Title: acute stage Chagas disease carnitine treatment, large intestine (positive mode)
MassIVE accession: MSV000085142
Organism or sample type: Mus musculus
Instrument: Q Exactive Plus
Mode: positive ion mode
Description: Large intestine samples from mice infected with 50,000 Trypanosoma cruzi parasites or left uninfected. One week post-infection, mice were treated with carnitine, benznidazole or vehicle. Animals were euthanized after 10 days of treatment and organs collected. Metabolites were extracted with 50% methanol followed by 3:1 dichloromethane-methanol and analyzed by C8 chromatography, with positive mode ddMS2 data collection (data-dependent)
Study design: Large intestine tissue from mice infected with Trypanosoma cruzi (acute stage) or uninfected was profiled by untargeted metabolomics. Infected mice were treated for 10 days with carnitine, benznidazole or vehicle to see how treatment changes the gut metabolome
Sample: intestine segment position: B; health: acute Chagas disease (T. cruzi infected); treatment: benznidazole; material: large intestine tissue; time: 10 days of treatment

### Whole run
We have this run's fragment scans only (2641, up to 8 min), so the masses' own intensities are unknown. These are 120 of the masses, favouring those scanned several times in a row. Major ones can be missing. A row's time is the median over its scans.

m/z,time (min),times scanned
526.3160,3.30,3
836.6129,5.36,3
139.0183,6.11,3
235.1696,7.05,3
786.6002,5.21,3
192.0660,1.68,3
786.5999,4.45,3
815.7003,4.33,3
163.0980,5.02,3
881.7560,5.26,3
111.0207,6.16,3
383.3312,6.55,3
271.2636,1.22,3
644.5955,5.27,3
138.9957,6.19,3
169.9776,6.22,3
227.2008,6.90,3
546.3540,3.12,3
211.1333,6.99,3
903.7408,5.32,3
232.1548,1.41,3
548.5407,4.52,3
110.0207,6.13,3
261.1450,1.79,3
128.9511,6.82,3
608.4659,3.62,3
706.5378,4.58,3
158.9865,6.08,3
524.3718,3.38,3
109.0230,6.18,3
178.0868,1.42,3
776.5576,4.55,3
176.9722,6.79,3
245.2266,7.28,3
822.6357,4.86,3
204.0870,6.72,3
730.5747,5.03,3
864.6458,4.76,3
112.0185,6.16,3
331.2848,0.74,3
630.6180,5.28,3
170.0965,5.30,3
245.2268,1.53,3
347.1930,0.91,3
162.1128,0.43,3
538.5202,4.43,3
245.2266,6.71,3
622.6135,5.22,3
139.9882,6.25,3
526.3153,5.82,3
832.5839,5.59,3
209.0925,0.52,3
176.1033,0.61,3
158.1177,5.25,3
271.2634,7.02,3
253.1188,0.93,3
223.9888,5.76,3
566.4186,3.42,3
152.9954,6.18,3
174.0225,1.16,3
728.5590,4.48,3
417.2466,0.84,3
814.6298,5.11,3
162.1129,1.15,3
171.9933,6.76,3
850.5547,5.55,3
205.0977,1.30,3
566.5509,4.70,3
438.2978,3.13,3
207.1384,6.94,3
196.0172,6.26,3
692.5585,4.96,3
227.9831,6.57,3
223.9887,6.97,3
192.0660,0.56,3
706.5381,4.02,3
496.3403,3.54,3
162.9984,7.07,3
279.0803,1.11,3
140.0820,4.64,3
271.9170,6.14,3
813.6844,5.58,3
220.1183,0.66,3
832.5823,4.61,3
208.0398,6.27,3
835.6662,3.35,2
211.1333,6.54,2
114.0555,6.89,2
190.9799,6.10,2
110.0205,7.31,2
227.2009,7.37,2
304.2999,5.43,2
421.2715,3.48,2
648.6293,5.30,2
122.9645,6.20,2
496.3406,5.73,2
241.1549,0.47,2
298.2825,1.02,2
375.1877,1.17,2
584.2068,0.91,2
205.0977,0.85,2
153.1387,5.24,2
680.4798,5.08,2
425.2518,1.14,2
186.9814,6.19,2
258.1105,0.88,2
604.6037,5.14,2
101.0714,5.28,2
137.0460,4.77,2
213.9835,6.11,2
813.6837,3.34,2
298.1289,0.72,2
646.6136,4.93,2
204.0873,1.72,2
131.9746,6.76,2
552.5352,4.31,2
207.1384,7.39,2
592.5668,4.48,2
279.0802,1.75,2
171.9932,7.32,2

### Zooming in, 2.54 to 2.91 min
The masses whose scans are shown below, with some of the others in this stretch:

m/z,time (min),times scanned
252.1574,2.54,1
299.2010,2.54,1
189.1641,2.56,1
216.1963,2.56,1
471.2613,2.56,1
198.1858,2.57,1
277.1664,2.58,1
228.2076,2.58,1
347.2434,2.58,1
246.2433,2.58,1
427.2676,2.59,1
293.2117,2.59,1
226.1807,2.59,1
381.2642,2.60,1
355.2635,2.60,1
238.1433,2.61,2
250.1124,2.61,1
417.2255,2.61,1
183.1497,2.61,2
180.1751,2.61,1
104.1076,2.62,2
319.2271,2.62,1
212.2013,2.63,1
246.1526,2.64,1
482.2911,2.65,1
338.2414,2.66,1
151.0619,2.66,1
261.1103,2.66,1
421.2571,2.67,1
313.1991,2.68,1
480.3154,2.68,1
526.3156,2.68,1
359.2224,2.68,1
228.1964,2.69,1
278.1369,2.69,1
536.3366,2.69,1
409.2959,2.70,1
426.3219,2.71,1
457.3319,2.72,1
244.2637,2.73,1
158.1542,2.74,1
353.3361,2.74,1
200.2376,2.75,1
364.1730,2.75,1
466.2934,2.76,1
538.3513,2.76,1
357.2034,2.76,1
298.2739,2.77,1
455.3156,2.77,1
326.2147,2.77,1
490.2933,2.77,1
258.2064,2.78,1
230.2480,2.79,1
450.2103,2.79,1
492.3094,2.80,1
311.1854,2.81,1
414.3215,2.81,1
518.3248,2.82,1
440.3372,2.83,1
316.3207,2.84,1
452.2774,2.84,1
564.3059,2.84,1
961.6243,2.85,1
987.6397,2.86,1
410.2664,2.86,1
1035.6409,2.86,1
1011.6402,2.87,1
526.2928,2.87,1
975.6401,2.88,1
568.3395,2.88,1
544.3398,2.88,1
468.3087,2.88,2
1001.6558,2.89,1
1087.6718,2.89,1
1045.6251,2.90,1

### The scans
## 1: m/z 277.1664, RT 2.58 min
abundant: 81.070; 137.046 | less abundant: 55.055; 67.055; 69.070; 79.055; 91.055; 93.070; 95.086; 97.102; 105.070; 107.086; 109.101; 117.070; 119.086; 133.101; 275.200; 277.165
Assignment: Tentative composition C14H21N4O2+. The call may need more than this one scan. (p = 0.54).
Ranked candidates for C14H20N4O2 [M+H]+:
Coumaroyl agmatine, NC(N)=NCCCCNC(=O)C=Cc1ccc(O)cc1: 21%
something else: 79%
Fragment ions:
55.055: C4H7+
67.055: C5H7+
69.070: C5H9+
79.055: C6H7+
81.070: C6H9+
91.055: C7H7+
93.070: C7H9+
95.086: C7H11+
97.102: C7H13+
105.070: C8H9+
107.086: C8H11+
109.101: C8H13+
117.070: C9H9+
119.086: C9H11+
133.101: C10H13+
137.046: C5H5N4O+
277.165: precursor

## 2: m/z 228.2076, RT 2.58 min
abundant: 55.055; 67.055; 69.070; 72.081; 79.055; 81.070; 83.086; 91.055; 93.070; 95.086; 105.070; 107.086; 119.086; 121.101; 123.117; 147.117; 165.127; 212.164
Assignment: Low-mass fragments fit 123.117 C9H15+, 95.086 C7H11+, 83.086 C6H11+, 81.070 C6H9+, 72.081 C4H10N+, 69.070 C5H9+, 67.055 C5H7+, 55.055 C4H7+. Formula: undetermined. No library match.

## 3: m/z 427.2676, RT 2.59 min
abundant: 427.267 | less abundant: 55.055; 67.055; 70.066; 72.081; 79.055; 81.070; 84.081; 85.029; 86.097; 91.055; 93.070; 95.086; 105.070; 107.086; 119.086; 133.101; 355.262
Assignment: Low-mass fragments fit 133.101 C10H13+, 119.086 C9H11+, 107.086 C8H11+, 105.070 C8H9+, 95.086 C7H11+, 93.070 C7H9+, 91.055 C7H7+, 86.097 C5H12N+, 85.029 C4H5O2+, 84.081 C5H10N+, 81.070 C6H9+, 79.055 C6H7+, 72.081 C4H10N+, 70.066 C4H8N+, 67.055 C5H7+, 55.055 C4H7+. Formula: undetermined. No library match.

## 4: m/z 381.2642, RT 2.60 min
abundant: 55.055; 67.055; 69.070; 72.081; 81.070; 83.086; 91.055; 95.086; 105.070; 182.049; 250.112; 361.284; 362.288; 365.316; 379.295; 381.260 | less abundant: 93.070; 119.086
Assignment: Low-mass fragments fit 119.086 C9H11+, 105.070 C8H9+, 95.086 C7H11+, 93.070 C7H9+, 91.055 C7H7+, 83.086 C6H11+, 81.070 C6H9+, 72.081 C4H10N+, 69.070 C5H9+, 67.055 C5H7+, 55.055 C4H7+. Formula: undetermined. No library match.

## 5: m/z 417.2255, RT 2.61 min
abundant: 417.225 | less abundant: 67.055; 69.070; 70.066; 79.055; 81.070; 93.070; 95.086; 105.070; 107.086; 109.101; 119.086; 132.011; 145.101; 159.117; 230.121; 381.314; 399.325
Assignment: Low-mass fragments fit 159.117 C12H15+, 145.101 C11H13+, 119.086 C9H11+, 109.101 C8H13+, 107.086 C8H11+, 105.070 C8H9+, 95.086 C7H11+, 93.070 C7H9+, 81.070 C6H9+, 79.055 C6H7+, 70.066 C4H8N+, 69.070 C5H9+, 67.055 C5H7+. Formula: undetermined. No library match.

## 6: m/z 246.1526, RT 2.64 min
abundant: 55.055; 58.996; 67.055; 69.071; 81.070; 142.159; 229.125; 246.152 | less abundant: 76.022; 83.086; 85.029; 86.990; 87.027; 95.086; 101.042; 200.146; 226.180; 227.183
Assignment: [M+H]+ of C12H23NO2S; best candidate, uncertain: 2-octyl-1,3-thiazolidine-4-carboxylic acid, CCCCCCCCC1NC(C(=O)O)CS1. (p = 0.67).
Ranked candidates for C12H23NO2S [M+H]+:
2-octyl-1,3-thiazolidine-4-carboxylic acid, CCCCCCCCC1NC(C(=O)O)CS1: 67%
something else: 33%
Fragment ions:
55.055: C4H7+
58.996: C2H3S+
67.055: C5H7+
69.071: C5H9+
76.022: C2H6NS+
81.070: C6H9+
83.086: C6H11+
85.029: C4H5O2+
86.990: C3H3OS+
87.027: C4H7S+
95.086: C7H11+
101.042: C5H9S+
142.159: C9H20N+
229.125: C12H21O2S+ loss of NH3
246.152: precursor

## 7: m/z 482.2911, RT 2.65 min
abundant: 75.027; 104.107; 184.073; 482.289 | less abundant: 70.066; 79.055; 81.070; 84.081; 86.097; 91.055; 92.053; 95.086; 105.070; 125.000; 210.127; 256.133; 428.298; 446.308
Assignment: Low-mass fragments fit 105.070 C8H9+, 104.107 C5H14NO+, 95.086 C7H11+, 91.055 C7H7+, 86.097 C5H12N+, 84.081 C5H10N+, 81.070 C6H9+, 79.055 C6H7+, 70.066 C4H8N+. Candidate ion formulas, none certain: C26H44NO5S+ 0.17. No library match.

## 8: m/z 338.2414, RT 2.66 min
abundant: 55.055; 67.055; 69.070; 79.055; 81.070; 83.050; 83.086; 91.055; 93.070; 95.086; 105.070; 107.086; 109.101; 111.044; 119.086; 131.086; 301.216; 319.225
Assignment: C20H33O4+; most likely C20H32O4 as [M+H]+. No structure assigned. The selected precursor is its M+1 isotope peak. (p = 0.73)

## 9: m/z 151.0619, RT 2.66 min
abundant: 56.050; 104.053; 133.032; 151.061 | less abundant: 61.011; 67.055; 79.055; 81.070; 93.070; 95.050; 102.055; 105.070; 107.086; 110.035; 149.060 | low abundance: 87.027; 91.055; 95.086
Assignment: Ion formula C6H7N4O+; adduct and structure open.

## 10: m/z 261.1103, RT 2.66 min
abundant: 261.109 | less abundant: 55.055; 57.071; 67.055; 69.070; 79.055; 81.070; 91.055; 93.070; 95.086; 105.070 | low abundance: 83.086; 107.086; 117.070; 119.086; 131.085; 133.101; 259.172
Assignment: Low-mass fragments fit 133.101 C10H13+, 131.085 C10H11+, 119.086 C9H11+, 117.070 C9H9+, 107.086 C8H11+, 105.070 C8H9+, 95.086 C7H11+, 93.070 C7H9+, 91.055 C7H7+, 83.086 C6H11+, 81.070 C6H9+, 79.055 C6H7+, 69.070 C5H9+, 67.055 C5H7+, 57.071 C4H9+, 55.055 C4H7+. Candidate ion formulas, none certain: C11H21N2OS2+ 0.08. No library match.

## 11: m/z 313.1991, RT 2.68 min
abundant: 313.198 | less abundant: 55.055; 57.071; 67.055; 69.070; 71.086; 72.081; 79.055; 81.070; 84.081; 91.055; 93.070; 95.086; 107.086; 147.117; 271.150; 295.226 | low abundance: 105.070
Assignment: Low-mass fragments fit 147.117 C11H15+, 107.086 C8H11+, 105.070 C8H9+, 95.086 C7H11+, 93.070 C7H9+, 91.055 C7H7+, 84.081 C5H10N+, 81.070 C6H9+, 79.055 C6H7+, 72.081 C4H10N+, 71.086 C5H11+, 69.070 C5H9+, 67.055 C5H7+, 57.071 C4H9+, 55.055 C4H7+. Formula: undetermined. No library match.

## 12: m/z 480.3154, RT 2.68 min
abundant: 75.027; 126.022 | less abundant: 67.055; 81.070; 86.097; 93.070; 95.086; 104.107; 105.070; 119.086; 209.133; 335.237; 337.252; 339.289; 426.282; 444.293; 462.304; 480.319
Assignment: Tentative composition C27H46NO4S+. A better scan would help confirm this. (p = 0.90).
Fragment ions:
67.055: C5H7+
75.027: C3H7S+
81.070: C6H9+
86.097: C5H12N+
93.070: C7H9+
95.086: C7H11+
104.107: C5H14NO+
105.070: C8H9+
119.086: C9H11+
126.022: C2H8NO3S+
209.133: C16H17+
335.237: C24H31O+
337.252: C24H33O+
339.289: C21H39O3+
426.282: C27H40NOS+ loss of 3 H2O
444.293: C27H42NO2S+ loss of 2 H2O
462.304: C27H44NO3S+ loss of H2O
480.319: precursor

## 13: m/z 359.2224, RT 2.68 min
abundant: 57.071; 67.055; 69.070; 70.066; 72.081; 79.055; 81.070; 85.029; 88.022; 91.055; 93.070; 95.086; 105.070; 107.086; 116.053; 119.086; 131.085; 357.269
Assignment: Low-mass fragments fit 131.085 C10H11+, 119.086 C9H11+, 107.086 C8H11+, 105.070 C8H9+, 95.086 C7H11+, 93.070 C7H9+, 91.055 C7H7+, 85.029 C4H5O2+, 81.070 C6H9+, 79.055 C6H7+, 72.081 C4H10N+, 70.066 C4H8N+, 69.070 C5H9+, 67.055 C5H7+, 57.071 C4H9+. Formula: undetermined. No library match.

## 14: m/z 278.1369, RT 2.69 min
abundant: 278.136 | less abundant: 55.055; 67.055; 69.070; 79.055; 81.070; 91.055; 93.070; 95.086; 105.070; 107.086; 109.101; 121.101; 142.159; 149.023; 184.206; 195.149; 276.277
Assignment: Tentative composition C13H21NNaO4+. This ion alone may not settle the call. (p = 0.58).
Fragment ions:
55.055: C4H7+
67.055: C5H7+
69.070: C5H9+
79.055: C6H7+
81.070: C6H9+
91.055: C7H7+
93.070: C7H9+
95.086: C7H11+
105.070: C8H9+
107.086: C8H11+
109.101: C8H13+
121.101: C9H13+
142.159: C9H20N+
149.023: C8H5O3+
278.136: precursor

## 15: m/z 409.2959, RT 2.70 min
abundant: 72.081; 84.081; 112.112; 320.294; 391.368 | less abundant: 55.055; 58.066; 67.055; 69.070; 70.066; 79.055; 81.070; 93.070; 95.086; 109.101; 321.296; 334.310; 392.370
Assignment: Low-mass fragments fit 112.112 C7H14N+, 109.101 C8H13+, 95.086 C7H11+, 93.070 C7H9+, 84.081 C5H10N+, 81.070 C6H9+, 79.055 C6H7+, 72.081 C4H10N+, 70.066 C4H8N+, 69.070 C5H9+, 67.055 C5H7+, 58.066 C3H8N+, 55.055 C4H7+. Formula: undetermined. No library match.

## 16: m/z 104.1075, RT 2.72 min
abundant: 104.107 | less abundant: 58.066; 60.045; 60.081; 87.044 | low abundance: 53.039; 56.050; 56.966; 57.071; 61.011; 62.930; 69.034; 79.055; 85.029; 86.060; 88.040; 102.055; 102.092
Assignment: Tentative composition C5H14NO+. (p = 0.83).
Fragment ions:
53.039: C4H5+
56.050: C3H6N+
57.071: C4H9+ loss of CH5NO
58.066: C3H8N+ loss of C2H6O
60.045: C2H6NO+ loss of C3H8
60.081: C3H10N+ loss of C2H4O
104.107: precursor

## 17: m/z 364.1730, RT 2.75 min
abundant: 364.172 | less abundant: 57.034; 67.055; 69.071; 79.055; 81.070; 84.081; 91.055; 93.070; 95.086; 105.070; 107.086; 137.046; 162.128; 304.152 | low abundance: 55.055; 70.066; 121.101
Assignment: Tentative composition C17H27NNaO6+. This ion alone may not settle the call. (p = 0.55).
Fragment ions:
55.055: C4H7+
57.034: C3H5O+
67.055: C5H7+
69.071: C5H9+
70.066: C4H8N+
79.055: C6H7+
81.070: C6H9+
84.081: C5H10N+
91.055: C7H7+
93.070: C7H9+
95.086: C7H11+
105.070: C8H9+
107.086: C8H11+
121.101: C9H13+
137.046: C4H9O5+
162.128: C11H16N+
304.152: C15H23NNaO4+ loss of C2H4O2
364.172: precursor

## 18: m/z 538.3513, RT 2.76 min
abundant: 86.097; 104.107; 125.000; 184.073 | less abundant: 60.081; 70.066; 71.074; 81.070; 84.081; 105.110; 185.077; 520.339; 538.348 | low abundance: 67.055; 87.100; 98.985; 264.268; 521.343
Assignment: Likely the lipid LPC 18:1;O (C26H52NO8P, [M+H]+). (p = 0.87).
Fragment ions:
60.081: C3H10N+
67.055: C5H7+
70.066: C4H8N+
81.070: C6H9+
84.081: C5H10N+
86.097: C5H12N+
98.985: H4O4P+
104.107: C5H14NO+
125.000: C2H6O4P+
184.073: C5H15NO4P+
264.268: C18H34N+
520.339: C26H51NO7P+ loss of H2O
538.348: precursor

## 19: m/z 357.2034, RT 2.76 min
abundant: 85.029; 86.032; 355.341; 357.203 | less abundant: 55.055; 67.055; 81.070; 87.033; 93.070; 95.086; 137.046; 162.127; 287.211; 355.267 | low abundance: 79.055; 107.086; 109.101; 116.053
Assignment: Ion formula C20H30NaO4+; adduct and structure open. This ion alone may not settle the call.

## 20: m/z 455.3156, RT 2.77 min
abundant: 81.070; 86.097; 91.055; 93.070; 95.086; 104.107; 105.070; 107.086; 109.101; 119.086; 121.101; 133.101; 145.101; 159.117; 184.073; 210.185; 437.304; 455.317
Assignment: Losses from the precursor: H2O to 437.304. Low-mass fragments fit 159.117 C12H15+, 145.101 C11H13+, 133.101 C10H13+, 121.101 C9H13+, 119.086 C9H11+, 109.101 C8H13+, 107.086 C8H11+, 105.070 C8H9+, 104.107 C5H14NO+, 95.086 C7H11+, 93.070 C7H9+, 91.055 C7H7+, 86.097 C5H12N+, 81.070 C6H9+. Formula: undetermined. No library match.

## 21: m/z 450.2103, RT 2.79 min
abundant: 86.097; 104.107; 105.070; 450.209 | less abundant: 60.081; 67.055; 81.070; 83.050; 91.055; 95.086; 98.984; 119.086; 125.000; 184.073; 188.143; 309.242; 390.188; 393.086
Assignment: Tentative composition C21H33NNaO8+. (p = 0.69).
Fragment ions:
60.081: C3H10N+
67.055: C5H7+
81.070: C6H9+
83.050: C5H7O+
86.097: C5H12N+
91.055: C7H7+
95.086: C7H11+
104.107: C5H14NO+
105.070: C8H9+
119.086: C9H11+
188.143: C13H18N+
309.242: C19H33O3+
390.188: C19H29NNaO6+ loss of C2H4O2
450.209: precursor

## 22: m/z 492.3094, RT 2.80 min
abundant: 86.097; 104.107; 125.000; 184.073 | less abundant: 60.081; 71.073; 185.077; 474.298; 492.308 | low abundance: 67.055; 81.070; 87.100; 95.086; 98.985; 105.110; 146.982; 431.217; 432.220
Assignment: Tentatively the lipid LPC 16:2 (C24H46NO7P, [M+H]+). (p = 0.65).
Fragment ions:
60.081: C3H10N+
86.097: C5H12N+
104.107: C5H14NO+
125.000: C2H6O4P+
184.073: C5H15NO4P+
474.298: C24H45NO6P+ loss of H2O
492.308: precursor

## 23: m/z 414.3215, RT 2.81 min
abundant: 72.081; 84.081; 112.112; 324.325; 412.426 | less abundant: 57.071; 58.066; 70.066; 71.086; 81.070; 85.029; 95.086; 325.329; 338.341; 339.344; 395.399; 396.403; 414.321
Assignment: Ion formula C23H44NO5+; adduct and structure open. (p = 0.91). Likely class: Fatty Acyls. A better scan would help confirm this.
Fragment ions:
57.071: C4H9+
58.066: C3H8N+
70.066: C4H8N+
71.086: C5H11+
72.081: C4H10N+
81.070: C6H9+
84.081: C5H10N+
85.029: C4H5O2+
95.086: C7H11+
112.112: C7H14N+
324.325: C21H42NO+ loss of C2H2O4
414.321: precursor

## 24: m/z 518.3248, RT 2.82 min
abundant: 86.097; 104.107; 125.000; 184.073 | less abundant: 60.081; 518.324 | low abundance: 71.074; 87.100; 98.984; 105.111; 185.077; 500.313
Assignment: LPC 18:3, C26H48NO7P, [M+H]+; lysophosphatidylcholine by its class-specific fragments. The chain is known only by its carbons and double bonds.
Fragment ions:
60.081: C3H10N+
86.097: C5H12N+
104.107: C5H14NO+
125.000: C2H6O4P+
184.073: C5H15NO4P+
518.324: precursor

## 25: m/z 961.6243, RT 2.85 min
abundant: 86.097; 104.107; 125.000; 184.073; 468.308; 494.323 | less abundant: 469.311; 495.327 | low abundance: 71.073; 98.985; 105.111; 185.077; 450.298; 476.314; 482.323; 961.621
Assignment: Low-mass fragments fit 104.107 C5H14NO+, 86.097 C5H12N+. Formula: undetermined. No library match.

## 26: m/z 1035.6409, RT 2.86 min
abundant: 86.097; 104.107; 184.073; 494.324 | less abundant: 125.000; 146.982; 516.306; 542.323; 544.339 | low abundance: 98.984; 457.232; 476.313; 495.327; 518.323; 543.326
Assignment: Appears at about the same time as scan 24, and the two masses fit one molecule, C26H48NO7P, as [M+H]+ there and [2M+H]+ here. Tentatively the lipid LPC 18:3 (C26H48NO7P, [2M+H]+). This ion alone may not settle the call. (p = 0.69).
Fragment ions:
86.097: C5H12N+
104.107: C5H14NO+
125.000: C2H6O4P+
184.073: C5H15NO4P+

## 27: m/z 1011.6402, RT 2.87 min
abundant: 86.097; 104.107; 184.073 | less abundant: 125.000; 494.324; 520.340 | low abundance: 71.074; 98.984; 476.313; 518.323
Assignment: Tentatively the lipid LPC 17:2 (C25H48NO7P, [2M+H]+). This ion alone may not settle the call. (p = 0.88).
Fragment ions:
86.097: C5H12N+
104.107: C5H14NO+
125.000: C2H6O4P+
184.073: C5H15NO4P+

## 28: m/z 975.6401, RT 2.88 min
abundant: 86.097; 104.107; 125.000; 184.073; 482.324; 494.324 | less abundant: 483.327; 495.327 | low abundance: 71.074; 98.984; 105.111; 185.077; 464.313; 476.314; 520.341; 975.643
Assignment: Low-mass fragments fit 104.107 C5H14NO+, 86.097 C5H12N+. Formula: undetermined. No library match.

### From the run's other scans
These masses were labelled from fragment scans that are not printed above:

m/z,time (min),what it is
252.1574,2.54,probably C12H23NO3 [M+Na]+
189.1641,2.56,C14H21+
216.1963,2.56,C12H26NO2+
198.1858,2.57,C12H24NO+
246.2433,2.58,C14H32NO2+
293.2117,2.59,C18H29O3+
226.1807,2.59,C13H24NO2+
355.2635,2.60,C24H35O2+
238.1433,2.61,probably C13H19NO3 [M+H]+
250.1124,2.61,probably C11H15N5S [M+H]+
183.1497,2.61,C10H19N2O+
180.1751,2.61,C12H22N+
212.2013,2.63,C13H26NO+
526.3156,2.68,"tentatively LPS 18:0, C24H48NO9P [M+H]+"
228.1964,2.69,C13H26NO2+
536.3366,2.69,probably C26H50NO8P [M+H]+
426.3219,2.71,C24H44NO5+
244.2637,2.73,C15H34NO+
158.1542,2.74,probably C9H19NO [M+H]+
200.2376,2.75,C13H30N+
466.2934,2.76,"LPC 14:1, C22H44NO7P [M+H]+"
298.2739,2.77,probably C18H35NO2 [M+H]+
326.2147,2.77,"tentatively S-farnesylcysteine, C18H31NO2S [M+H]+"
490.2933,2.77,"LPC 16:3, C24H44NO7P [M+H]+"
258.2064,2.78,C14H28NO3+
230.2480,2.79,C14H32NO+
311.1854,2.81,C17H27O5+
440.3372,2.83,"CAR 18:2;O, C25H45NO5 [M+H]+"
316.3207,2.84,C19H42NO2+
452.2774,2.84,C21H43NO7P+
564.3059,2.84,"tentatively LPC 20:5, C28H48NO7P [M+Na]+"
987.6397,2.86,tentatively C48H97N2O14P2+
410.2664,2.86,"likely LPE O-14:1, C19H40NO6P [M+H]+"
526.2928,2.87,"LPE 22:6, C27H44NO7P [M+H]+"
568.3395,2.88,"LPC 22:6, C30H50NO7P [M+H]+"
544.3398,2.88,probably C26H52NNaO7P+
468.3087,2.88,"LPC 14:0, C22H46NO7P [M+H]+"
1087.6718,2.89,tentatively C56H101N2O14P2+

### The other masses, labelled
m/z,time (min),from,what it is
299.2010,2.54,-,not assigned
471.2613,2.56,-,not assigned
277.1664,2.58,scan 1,tentatively C14H21N4O2+
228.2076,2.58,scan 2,not assigned
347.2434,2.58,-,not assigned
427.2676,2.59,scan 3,not assigned
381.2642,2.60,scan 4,not assigned
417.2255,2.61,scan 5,not assigned
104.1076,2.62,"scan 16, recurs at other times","tentatively C5H14NO+ (perhaps background, or a peak's tail)"
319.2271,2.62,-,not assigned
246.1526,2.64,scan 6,"tentatively 2-octyl-1,3-thiazolidine-4-carboxylic acid, C12H23NO2S [M+H]+"
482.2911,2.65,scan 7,not assigned
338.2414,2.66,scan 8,perhaps an isotope peak of C20H33O4+
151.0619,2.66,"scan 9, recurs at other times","probably C6H7N4O+ (perhaps background, or a peak's tail)"
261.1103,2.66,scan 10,not assigned
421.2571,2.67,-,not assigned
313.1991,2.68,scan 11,not assigned
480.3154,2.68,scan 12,tentatively C27H46NO4S+
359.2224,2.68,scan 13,not assigned
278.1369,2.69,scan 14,tentatively C13H21NNaO4+
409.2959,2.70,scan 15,not assigned
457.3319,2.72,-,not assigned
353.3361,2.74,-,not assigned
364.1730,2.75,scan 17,tentatively C17H27NNaO6+
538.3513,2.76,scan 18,"likely LPC 18:1;O, C26H52NO8P [M+H]+"
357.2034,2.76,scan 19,probably C20H30NaO4+
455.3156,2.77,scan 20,not assigned
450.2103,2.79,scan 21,tentatively C21H33NNaO8+
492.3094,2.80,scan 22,"tentatively LPC 16:2, C24H46NO7P [M+H]+"
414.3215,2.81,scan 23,probably C23H44NO5+
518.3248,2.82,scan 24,"LPC 18:3, C26H48NO7P [M+H]+"
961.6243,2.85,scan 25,not assigned
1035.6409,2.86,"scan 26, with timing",probably [2M+H]+ of the molecule that gives 518.3248 (LPC 18:3)
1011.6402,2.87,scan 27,"tentatively LPC 17:2, C25H48NO7P [2M+H]+"
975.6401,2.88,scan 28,not assigned
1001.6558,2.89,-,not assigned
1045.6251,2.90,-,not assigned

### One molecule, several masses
- At 2.82 min, 2 masses probably come from one molecule, LPC 18:3 (C26H48NO7P): 518.3248 [M+H]+ and 1035.6409 [2M+H]+.